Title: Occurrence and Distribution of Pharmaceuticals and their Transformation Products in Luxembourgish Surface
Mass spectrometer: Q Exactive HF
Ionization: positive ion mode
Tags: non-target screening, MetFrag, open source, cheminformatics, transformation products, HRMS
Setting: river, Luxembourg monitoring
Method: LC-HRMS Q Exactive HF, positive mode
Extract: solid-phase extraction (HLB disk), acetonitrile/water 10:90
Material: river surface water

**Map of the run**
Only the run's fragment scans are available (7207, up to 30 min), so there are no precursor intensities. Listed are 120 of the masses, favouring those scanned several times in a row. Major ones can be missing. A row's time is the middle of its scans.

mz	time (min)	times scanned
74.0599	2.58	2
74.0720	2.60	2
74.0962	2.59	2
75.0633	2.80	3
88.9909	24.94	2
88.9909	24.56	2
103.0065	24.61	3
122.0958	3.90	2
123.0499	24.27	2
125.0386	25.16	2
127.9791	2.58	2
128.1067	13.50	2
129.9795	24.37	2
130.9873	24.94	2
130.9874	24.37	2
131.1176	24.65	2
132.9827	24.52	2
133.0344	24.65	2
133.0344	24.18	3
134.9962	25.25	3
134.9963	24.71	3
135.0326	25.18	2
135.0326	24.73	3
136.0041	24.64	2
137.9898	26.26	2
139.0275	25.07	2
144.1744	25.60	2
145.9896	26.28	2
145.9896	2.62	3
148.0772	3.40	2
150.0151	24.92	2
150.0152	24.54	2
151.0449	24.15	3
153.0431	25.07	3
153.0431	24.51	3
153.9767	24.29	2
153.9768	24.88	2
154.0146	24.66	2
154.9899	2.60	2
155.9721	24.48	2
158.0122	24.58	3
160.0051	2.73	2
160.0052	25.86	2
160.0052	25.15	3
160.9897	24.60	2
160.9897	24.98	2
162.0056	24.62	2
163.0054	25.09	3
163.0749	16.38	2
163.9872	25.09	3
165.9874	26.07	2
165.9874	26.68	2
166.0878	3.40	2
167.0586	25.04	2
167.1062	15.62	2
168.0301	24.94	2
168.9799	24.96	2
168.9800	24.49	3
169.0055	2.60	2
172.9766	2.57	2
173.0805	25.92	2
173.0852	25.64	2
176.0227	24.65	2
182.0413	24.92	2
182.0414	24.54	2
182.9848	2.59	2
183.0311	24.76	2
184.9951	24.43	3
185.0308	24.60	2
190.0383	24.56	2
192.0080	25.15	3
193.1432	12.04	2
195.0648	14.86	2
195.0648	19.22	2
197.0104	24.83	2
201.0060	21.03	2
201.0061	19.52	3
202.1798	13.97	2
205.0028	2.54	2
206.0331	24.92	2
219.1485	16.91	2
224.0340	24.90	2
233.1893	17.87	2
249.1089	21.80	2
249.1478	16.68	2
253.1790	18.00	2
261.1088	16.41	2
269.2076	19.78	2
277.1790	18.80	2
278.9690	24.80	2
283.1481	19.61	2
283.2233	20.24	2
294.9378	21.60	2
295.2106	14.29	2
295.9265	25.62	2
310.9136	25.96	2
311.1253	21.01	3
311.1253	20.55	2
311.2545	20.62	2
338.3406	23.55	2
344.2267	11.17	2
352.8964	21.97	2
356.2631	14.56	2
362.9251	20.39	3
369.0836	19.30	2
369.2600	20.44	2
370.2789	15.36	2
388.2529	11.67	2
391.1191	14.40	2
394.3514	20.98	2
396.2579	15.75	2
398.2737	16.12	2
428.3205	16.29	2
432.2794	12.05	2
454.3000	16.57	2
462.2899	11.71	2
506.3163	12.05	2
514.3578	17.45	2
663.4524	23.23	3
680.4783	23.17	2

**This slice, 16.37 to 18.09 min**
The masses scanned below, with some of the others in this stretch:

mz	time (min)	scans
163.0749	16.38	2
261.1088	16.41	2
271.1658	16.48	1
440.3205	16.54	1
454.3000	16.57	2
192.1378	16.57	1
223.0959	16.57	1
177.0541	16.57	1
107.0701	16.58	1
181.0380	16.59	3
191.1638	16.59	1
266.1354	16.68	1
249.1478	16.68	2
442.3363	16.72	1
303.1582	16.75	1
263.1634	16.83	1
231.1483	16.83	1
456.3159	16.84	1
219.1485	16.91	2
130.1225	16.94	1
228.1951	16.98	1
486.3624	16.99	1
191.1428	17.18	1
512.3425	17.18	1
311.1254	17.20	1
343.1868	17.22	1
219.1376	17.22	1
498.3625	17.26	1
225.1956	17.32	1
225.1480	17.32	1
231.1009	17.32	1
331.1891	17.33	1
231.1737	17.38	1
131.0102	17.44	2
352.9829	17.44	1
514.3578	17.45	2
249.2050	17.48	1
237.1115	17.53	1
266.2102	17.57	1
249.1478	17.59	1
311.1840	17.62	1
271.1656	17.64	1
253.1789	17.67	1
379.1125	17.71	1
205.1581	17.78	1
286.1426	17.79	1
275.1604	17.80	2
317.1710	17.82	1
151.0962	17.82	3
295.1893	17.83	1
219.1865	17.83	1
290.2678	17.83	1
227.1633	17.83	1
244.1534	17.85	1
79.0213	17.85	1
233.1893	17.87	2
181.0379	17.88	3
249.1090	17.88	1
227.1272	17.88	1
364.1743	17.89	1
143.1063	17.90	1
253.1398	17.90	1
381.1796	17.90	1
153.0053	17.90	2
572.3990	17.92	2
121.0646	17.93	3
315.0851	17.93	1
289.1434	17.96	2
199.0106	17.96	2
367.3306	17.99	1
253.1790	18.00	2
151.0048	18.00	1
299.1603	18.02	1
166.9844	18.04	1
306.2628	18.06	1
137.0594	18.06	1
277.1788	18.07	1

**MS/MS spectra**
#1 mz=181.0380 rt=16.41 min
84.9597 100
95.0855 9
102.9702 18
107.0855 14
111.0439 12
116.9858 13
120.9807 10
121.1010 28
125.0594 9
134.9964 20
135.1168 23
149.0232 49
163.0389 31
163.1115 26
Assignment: Probably not a sample metabolite as such: calcium adduct ion, CaC4H13O5+. Estimated probability 0.87.

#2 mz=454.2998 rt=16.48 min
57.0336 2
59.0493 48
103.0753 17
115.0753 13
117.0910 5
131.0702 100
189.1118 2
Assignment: Tentative composition C21H44NO9+. Estimated probability 0.64.
Fragment ions: m/z 59.0493 C3H7O+; m/z 103.0753 C5H11O2+; m/z 115.0753 C6H11O2+; m/z 117.0910 C6H13O2+; m/z 131.0702 C6H11O3+

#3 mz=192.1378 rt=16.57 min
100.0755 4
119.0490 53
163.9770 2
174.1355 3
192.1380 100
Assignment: The ion is C12H18NO+. Estimated probability 0.98. Class: Benzene and substituted derivatives. This scan alone may not settle the call.
Fragment ions: m/z 100.0755 C5H10NO+ (C7H8 lost); m/z 119.0490 C8H7O+ (C4H11N lost); m/z 192.1380 precursor

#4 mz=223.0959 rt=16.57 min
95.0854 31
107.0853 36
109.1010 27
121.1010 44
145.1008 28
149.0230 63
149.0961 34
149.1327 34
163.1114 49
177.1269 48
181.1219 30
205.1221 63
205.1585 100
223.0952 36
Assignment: C12H15O4+; most likely C12H14O4 as [M+H]+. No structure assigned. This scan alone may not settle the call. Estimated probability 0.78.
Fragment ions: m/z 95.0854 C7H11+; m/z 107.0853 C8H11+; m/z 109.1010 C8H13+; m/z 121.1010 C9H13+; m/z 145.1008 C11H13+ (CH2O4 lost); m/z 149.0230 C8H5O3+ (C4H10O lost); m/z 149.0961 C10H13O+ (C2H2O3 lost); m/z 223.0952 precursor
Possible structures for C12H14O4 [M+H]+ (probability): Diethyl phthalate, CCOC(=O)c1ccccc1C(=O)OCC, p=0.06; 2,2-diethoxy-1-benzofuran-3-one, CCOC1(OCC)Oc2ccccc2C1=O, p=0.04; Monobutyl phthalate, CCCCOC(=O)c1ccccc1C(=O)O, p=0.04; none of these, p=0.86

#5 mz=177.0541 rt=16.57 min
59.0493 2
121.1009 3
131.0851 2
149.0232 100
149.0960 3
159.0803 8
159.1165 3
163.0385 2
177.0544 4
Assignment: [M+H-H2O]+ of C10H10O4; best candidate, uncertain: Monoethyl phthalate, CCOC(=O)c1ccccc1C(=O)O. Estimated probability 0.65.
Fragment ions: m/z 149.0232 C8H5O3+ (C2H4 lost); m/z 177.0544 precursor
Possible structures for C10H10O4 [M+H-H2O]+ (probability): Monoethyl phthalate, CCOC(=O)c1ccccc1C(=O)O, p=0.65; none of these, p=0.35

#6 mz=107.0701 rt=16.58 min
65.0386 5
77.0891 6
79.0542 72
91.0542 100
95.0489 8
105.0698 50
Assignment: Tentative composition C4H11O3+. The call may need more than this one scan.

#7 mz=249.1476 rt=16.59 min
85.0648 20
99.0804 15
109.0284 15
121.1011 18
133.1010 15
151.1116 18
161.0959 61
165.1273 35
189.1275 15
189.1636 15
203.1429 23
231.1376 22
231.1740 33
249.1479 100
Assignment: C15H21O3+; most likely C15H20O3 as [M+H]+. No structure assigned. Estimated probability 0.92.
Fragment ions: m/z 85.0648 C5H9O+; m/z 99.0804 C6H11O+; m/z 109.0284 C6H5O2+; m/z 121.1011 C9H13+; m/z 133.1010 C10H13+; m/z 151.1116 C10H15O+ (C5H6O2 lost); m/z 161.0959 C11H13O+ (C4H8O2 lost); m/z 165.1273 C11H17O+ (C4H4O2 lost); m/z 189.1275 C13H17O+ (C2H4O2 lost); m/z 203.1429 C14H19O+ (CH2O2 lost); m/z 231.1376 C15H19O2+ (H2O lost); m/z 249.1479 precursor

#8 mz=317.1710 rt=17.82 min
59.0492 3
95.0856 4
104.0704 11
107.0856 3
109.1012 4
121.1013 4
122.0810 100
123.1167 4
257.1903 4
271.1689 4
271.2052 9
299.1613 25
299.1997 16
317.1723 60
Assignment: Tentative composition C17H26NaO4+. This scan alone may not settle the call. Some main peaks are unassigned, so the spectrum may be mixed.

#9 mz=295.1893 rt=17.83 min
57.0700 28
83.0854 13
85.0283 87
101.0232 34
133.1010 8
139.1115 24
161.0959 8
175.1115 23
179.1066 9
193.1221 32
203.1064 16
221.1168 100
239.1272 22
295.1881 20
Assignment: C17H27O4+; most likely C17H26O4 as [M+H]+. No structure assigned. Estimated probability 0.88.
Fragment ions: m/z 57.0700 C4H9+; m/z 83.0854 C6H11+; m/z 85.0283 C4H5O2+; m/z 101.0232 C4H5O3+; m/z 133.1010 C10H13+; m/z 139.1115 C9H15O+; m/z 161.0959 C11H13O+; m/z 175.1115 C12H15O+; m/z 179.1066 C11H15O2+; m/z 193.1221 C12H17O2+; m/z 221.1168 C13H17O3+ (C4H10O lost); m/z 239.1272 C13H19O4+ (C4H8 lost); m/z 295.1881 precursor

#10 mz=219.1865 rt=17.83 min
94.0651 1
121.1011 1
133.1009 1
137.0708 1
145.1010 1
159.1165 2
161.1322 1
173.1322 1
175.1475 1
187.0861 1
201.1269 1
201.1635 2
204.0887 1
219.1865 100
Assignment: Fragments with one fitting formula: 173.1322 C13H17+, 161.1322 C12H17+, 159.1165 C12H15+, 145.1010 C11H13+, 133.1009 C10H13+, 121.1011 C9H13+, 94.0651 C6H8N+.

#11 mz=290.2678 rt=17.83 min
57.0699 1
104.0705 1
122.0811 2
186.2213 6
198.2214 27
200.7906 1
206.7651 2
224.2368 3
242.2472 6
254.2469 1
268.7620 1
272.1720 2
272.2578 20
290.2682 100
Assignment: [M+H]+ of C16H35NO3; a weak lead is 2-(dodecylamino)-2-(hydroxymethyl)propane-1,3-diol, CCCCCCCCCCCCNC(CO)(CO)CO or something close to it. Estimated probability 0.66. Class: Organonitrogen compounds.
Fragment ions: m/z 57.0699 C4H9+; m/z 122.0811 C4H12NO3+; m/z 186.2213 C12H28N+; m/z 198.2214 C13H28N+ (C3H8O3 lost); m/z 224.2368 C15H30N+; m/z 242.2472 C15H32NO+ (CH4O2 lost); m/z 254.2469 C16H32NO+ (2 H2O lost); m/z 272.2578 C16H34NO2+ (H2O lost); m/z 290.2682 precursor

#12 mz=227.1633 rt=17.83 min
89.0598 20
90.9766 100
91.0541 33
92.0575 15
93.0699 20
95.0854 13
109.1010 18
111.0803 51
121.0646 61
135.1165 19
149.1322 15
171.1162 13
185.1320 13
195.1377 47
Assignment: C13H23O3+; most likely C13H22O3 as [M+H]+. No structure assigned. Estimated probability 0.84.
Fragment ions: m/z 91.0541 C7H7+; m/z 93.0699 C7H9+; m/z 95.0854 C7H11+; m/z 109.1010 C8H13+; m/z 111.0803 C7H11O+; m/z 121.0646 C8H9O+; m/z 135.1165 C10H15+ (C3H8O3 lost); m/z 149.1322 C11H17+ (C2H6O3 lost); m/z 195.1377 C12H19O2+ (CH4O lost)
Possible structures for C13H22O3 [M+H]+ (probability): Methyl dihydrojasmonate, CCCCCC1C(=O)CCC1CC(=O)OC, p=0.13; none of these, p=0.87

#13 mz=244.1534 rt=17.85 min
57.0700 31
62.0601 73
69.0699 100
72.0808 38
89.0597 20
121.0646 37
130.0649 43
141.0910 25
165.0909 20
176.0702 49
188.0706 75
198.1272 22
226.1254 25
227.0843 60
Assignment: Tentative composition C12H22NO4+. Estimated probability 0.88. Class: Phenol ethers. This scan alone may not settle the call.
Fragment ions: m/z 57.0700 C4H9+; m/z 69.0699 C5H9+; m/z 89.0597 C4H9O2+; m/z 121.0646 C8H9O+; m/z 141.0910 C8H13O2+; m/z 165.0909 C10H13O2+

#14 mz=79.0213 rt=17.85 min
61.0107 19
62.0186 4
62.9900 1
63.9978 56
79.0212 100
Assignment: Best structure, with high confidence: Dimethyl sulfoxide, C[S+](C)[O-] (C2H6OS, [M+H]+). Estimated probability 0.90.
Fragment ions: m/z 61.0107 C2H5S+ (H2O lost); m/z 79.0212 precursor
Possible structures for C2H6OS [M+H]+ (probability): Dimethyl sulfoxide, C[S+](C)[O-], p=0.90; none of these, p=0.10

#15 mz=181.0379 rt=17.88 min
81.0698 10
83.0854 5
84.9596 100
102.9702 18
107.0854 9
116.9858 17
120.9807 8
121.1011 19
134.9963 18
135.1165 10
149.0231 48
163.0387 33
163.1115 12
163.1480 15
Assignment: Probably not a sample metabolite as such: calcium adduct ion, CaC4H13O5+. Estimated probability 0.87.

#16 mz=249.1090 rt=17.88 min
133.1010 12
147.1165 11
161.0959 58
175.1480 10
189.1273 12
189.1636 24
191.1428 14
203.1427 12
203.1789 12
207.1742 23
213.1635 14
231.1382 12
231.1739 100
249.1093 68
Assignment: The ion is C12H18NaO4+. Another ion of the same compound would help confirm this.

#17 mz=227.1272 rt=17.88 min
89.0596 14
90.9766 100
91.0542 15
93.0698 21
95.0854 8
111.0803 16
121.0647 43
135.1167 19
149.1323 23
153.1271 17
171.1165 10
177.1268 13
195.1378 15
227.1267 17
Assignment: The ion is C12H19O4+. Estimated probability 0.94.
Fragment ions: m/z 89.0596 C4H9O2+; m/z 91.0542 C7H7+; m/z 93.0698 C7H9+; m/z 95.0854 C7H11+; m/z 111.0803 C7H11O+; m/z 121.0647 C8H9O+; m/z 135.1167 C10H15+ (C2H4O4 lost); m/z 149.1323 C11H17+ (CH2O4 lost); m/z 153.1271 C10H17O+ (C2H2O3 lost); m/z 227.1267 precursor

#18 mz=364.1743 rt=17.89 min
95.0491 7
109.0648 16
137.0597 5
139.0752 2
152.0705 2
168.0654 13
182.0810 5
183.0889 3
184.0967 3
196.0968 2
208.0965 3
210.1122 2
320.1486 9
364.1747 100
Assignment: C19H26NO6+; most likely C19H25NO6 as [M+H]+. No structure assigned. Estimated probability 0.82.
Fragment ions: m/z 95.0491 C6H7O+; m/z 109.0648 C7H9O+; m/z 137.0597 C8H9O2+; m/z 139.0752 C8H11O2+; m/z 152.0705 C8H10NO2+; m/z 168.0654 C8H10NO3+; m/z 182.0810 C9H12NO3+; m/z 183.0889 C9H13NO3+•; m/z 184.0967 C9H14NO3+; m/z 196.0968 C10H14NO3+; m/z 208.0965 C11H14NO3+; m/z 210.1122 C11H16NO3+; m/z 320.1486 C17H22NO5+ (C2H4O lost); m/z 364.1747 precursor

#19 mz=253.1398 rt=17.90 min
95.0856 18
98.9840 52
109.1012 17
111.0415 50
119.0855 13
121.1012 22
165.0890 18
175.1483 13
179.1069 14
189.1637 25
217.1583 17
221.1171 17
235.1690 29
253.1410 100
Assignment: C12H22NaO4+; most likely C12H22O4 as [M+Na]+. No structure assigned. This scan alone may not settle the call. Estimated probability 0.88.
Fragment ions: m/z 95.0856 C7H11+; m/z 109.1012 C8H13+; m/z 111.0415 C4H8NaO2+; m/z 119.0855 C9H11+; m/z 121.1012 C9H13+; m/z 165.0890 C8H14NaO2+ (C4H8O2 lost); m/z 179.1069 C11H15O2+; m/z 253.1410 precursor
Possible structures for C12H22O4 [M+Na]+ (probability): 3-butanoyloxyoctanoic acid, CCCCCC(CC(=O)O)OC(=O)CCC, p=0.10; none of these, p=0.90

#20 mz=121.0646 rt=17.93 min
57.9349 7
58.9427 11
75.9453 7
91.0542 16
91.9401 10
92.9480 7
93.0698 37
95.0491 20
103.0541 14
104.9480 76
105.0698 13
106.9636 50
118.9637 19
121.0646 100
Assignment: Tentative composition C8H9O+.

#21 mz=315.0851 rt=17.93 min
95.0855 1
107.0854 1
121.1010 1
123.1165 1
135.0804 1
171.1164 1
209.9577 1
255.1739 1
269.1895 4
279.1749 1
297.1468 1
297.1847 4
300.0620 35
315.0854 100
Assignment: Tentative composition C17H15O6+. Estimated probability 0.68. Class: Flavonoids.
Fragment ions: m/z 300.0620 C16H12O6+•; m/z 315.0854 precursor
Possible structures for C17H14O6 [M+H]+ (probability): Pectolinarigenin, COc1ccc(-c2cc(=O)c3c(O)c(OC)c(O)cc3o2)cc1, p=0.21; Ermanin, COc1ccc(-c2oc3cc(O)cc(O)c3c(=O)c2OC)cc1, p=0.06; Pilloin, COc1cc(O)c2c(=O)cc(-c3ccc(OC)c(O)c3)oc2c1, p=0.04; none of these, p=0.69

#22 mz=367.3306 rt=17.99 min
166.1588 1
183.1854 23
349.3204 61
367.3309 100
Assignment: The ion is C22H43N2O2+. This scan alone may not settle the call. Estimated probability 0.93.
Fragment ions: m/z 183.1854 C11H23N2+; m/z 349.3204 C22H41N2O+ (H2O lost); m/z 367.3309 precursor
Possible structures for C22H42N2O2 [M+H]+ (probability): 1,13-diazacyclotetracosane-2,14-dione, O=C1CCCCCCCCCCNC(=O)CCCCCCCCCCN1, p=0.40; none of these, p=0.60

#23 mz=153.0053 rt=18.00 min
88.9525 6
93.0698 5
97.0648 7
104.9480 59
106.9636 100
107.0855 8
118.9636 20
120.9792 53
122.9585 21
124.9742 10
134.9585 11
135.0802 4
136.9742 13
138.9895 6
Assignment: Reads as inorganic or metal-containing ion. This scan alone may not settle the call. Estimated probability 0.78.

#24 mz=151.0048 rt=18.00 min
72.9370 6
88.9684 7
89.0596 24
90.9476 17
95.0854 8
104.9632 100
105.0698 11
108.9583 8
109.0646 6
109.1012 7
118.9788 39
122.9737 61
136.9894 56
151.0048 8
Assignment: Reads as inorganic or metal-containing ion. Estimated probability 0.80.

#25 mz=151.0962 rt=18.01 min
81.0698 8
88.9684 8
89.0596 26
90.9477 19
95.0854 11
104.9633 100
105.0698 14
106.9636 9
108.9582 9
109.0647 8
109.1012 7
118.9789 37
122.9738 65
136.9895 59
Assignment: C6H15O4+; most likely C6H14O4 as [M+H]+. No structure assigned. Some main peaks are unassigned, so the spectrum may be mixed.

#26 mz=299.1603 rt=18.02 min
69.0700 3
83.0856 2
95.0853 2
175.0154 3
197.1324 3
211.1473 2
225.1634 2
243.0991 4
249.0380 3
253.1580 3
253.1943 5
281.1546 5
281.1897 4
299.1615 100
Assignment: Neutral losses: C4H8 to 243.0991. Fragments with one fitting formula: 95.0853 C7H11+, 83.0856 C6H11+, 69.0700 C5H9+.

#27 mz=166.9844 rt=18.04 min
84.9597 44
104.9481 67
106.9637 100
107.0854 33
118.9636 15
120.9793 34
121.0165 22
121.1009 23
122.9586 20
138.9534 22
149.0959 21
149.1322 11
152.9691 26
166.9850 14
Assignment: Probably not a sample metabolite as such: nickel adduct ion, NiC3H9O4+. Estimated probability 0.69.

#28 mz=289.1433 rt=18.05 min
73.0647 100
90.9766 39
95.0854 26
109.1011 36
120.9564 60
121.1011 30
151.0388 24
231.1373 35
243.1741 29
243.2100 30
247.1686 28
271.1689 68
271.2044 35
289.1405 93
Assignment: Tentative composition C17H21O4+. This scan alone may not settle the call. Estimated probability 0.83.
Fragment ions: m/z 73.0647 C4H9O+; m/z 95.0854 C7H11+; m/z 109.1011 C8H13+; m/z 121.1011 C9H13+; m/z 151.0388 C8H7O3+; m/z 231.1373 C15H19O2+ (C2H2O2 lost); m/z 289.1405 precursor

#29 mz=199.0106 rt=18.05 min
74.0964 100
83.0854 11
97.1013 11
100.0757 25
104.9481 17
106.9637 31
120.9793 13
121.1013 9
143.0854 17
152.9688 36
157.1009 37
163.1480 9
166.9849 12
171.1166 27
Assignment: Probably not a sample metabolite as such: nickel adduct ion, NiC4H13O5+. Estimated probability 0.73.

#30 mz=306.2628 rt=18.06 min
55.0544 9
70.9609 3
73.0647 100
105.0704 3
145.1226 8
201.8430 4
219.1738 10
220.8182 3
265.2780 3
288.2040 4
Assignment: Tentative composition C16H36NO4+. Estimated probability 0.66.
Fragment ions: m/z 55.0544 C4H7+; m/z 73.0647 C4H9O+; m/z 145.1226 C8H17O2+
Possible structures for C16H32O4 [M+NH4]+ (probability): 1,6,11,16-tetraoxacycloicosane, C1CCOCCCCOCCCCOCCCCOC1, p=0.18; none of these, p=0.82

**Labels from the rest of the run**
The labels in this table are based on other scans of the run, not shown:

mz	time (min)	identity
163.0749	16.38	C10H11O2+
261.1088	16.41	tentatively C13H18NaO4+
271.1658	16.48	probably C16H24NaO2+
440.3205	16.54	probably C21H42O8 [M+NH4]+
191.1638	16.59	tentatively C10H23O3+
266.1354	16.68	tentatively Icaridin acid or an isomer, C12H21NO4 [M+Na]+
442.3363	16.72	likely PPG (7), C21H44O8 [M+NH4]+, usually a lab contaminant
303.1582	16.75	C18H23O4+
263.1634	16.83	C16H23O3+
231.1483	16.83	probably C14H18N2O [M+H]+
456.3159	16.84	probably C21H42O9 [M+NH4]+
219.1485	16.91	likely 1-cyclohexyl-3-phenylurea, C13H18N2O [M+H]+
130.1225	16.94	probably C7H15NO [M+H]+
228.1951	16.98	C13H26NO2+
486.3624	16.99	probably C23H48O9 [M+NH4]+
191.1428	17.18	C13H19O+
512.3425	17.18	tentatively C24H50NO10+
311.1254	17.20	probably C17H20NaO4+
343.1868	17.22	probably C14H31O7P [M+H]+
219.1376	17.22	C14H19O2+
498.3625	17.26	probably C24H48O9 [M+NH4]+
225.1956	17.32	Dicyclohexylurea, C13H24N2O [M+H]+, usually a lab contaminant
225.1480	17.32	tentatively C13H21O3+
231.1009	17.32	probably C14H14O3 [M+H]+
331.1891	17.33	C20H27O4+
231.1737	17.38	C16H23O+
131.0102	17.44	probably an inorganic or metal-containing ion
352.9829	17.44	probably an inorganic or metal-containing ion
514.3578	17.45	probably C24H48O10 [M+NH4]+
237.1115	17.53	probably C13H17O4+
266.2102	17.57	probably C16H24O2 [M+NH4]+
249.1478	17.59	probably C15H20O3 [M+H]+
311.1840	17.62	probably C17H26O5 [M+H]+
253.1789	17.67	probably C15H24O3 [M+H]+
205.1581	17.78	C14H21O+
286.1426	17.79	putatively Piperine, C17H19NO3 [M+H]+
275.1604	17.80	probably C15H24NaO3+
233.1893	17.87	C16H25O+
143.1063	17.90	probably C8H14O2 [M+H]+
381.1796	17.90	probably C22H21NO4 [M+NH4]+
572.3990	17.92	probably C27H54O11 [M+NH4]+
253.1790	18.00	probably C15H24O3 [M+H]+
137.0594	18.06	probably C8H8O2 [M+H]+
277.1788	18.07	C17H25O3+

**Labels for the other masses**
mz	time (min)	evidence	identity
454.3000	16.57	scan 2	tentatively C21H44NO9+
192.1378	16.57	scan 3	probably C12H18NO+
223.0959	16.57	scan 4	probably C12H14O4 [M+H]+
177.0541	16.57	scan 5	tentatively Monoethyl phthalate, C10H10O4 [M+H-H2O]+, usually a lab contaminant
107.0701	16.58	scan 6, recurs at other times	tentatively C4H11O3+ (perhaps background, or a peak's tail)
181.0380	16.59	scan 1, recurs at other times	probably a calcium adduct ion (perhaps background, or a peak's tail)
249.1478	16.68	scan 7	probably C15H20O3 [M+H]+
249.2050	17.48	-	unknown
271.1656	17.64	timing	probably [M+Na]+ of the molecule that gives 266.2102 (C16H24O2)
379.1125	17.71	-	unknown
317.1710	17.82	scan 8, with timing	probably [M+Na]+ of the molecule that gives 295.1893 (C17H26O4)
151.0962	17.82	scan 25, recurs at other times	probably C6H14O4 [M+H]+ (the spectrum may be mixed) (perhaps background, or a peak's tail)
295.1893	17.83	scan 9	probably C17H26O4 [M+H]+
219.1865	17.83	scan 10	unknown
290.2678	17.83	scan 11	tentatively 2-(dodecylamino)-2-(hydroxymethyl)propane-1,3-diol or an isomer, C16H35NO3 [M+H]+, usually a lab contaminant
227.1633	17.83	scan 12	probably C13H22O3 [M+H]+
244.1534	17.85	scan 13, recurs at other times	tentatively C12H22NO4+ (perhaps background, or a peak's tail)
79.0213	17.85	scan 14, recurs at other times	Dimethyl sulfoxide, C2H6OS [M+H]+, usually a lab contaminant (perhaps background, or a peak's tail)
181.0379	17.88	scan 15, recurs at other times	probably a calcium adduct ion (perhaps background, or a peak's tail)
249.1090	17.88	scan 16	probably C12H18NaO4+
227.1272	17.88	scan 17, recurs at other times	C12H19O4+ (perhaps background, or a peak's tail)
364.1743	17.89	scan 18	probably C19H25NO6 [M+H]+
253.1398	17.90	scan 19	probably C12H22O4 [M+Na]+
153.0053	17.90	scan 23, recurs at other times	probably an inorganic or metal-containing ion (perhaps background, or a peak's tail)
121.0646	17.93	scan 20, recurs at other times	tentatively C8H9O+ (perhaps background, or a peak's tail)
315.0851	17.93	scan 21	tentatively C17H15O6+
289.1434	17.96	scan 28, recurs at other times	tentatively C17H21O4+ (perhaps background, or a peak's tail)
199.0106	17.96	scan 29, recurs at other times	probably a nickel adduct ion (perhaps background, or a peak's tail)
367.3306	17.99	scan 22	probably C22H43N2O2+
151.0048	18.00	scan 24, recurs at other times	probably an inorganic or metal-containing ion (perhaps background, or a peak's tail)
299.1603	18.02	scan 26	unknown
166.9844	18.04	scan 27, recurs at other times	probably a nickel adduct ion (perhaps background, or a peak's tail)
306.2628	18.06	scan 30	tentatively C16H36NO4+

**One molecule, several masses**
- At 17.57 min, 2 masses probably come from one molecule, C16H24O2: 266.2102 [M+NH4]+ and 271.1656 [M+Na]+.
- At 17.83 min, 2 masses probably come from one molecule, C17H26O4: 295.1893 [M+H]+ and 317.1710 [M+Na]+.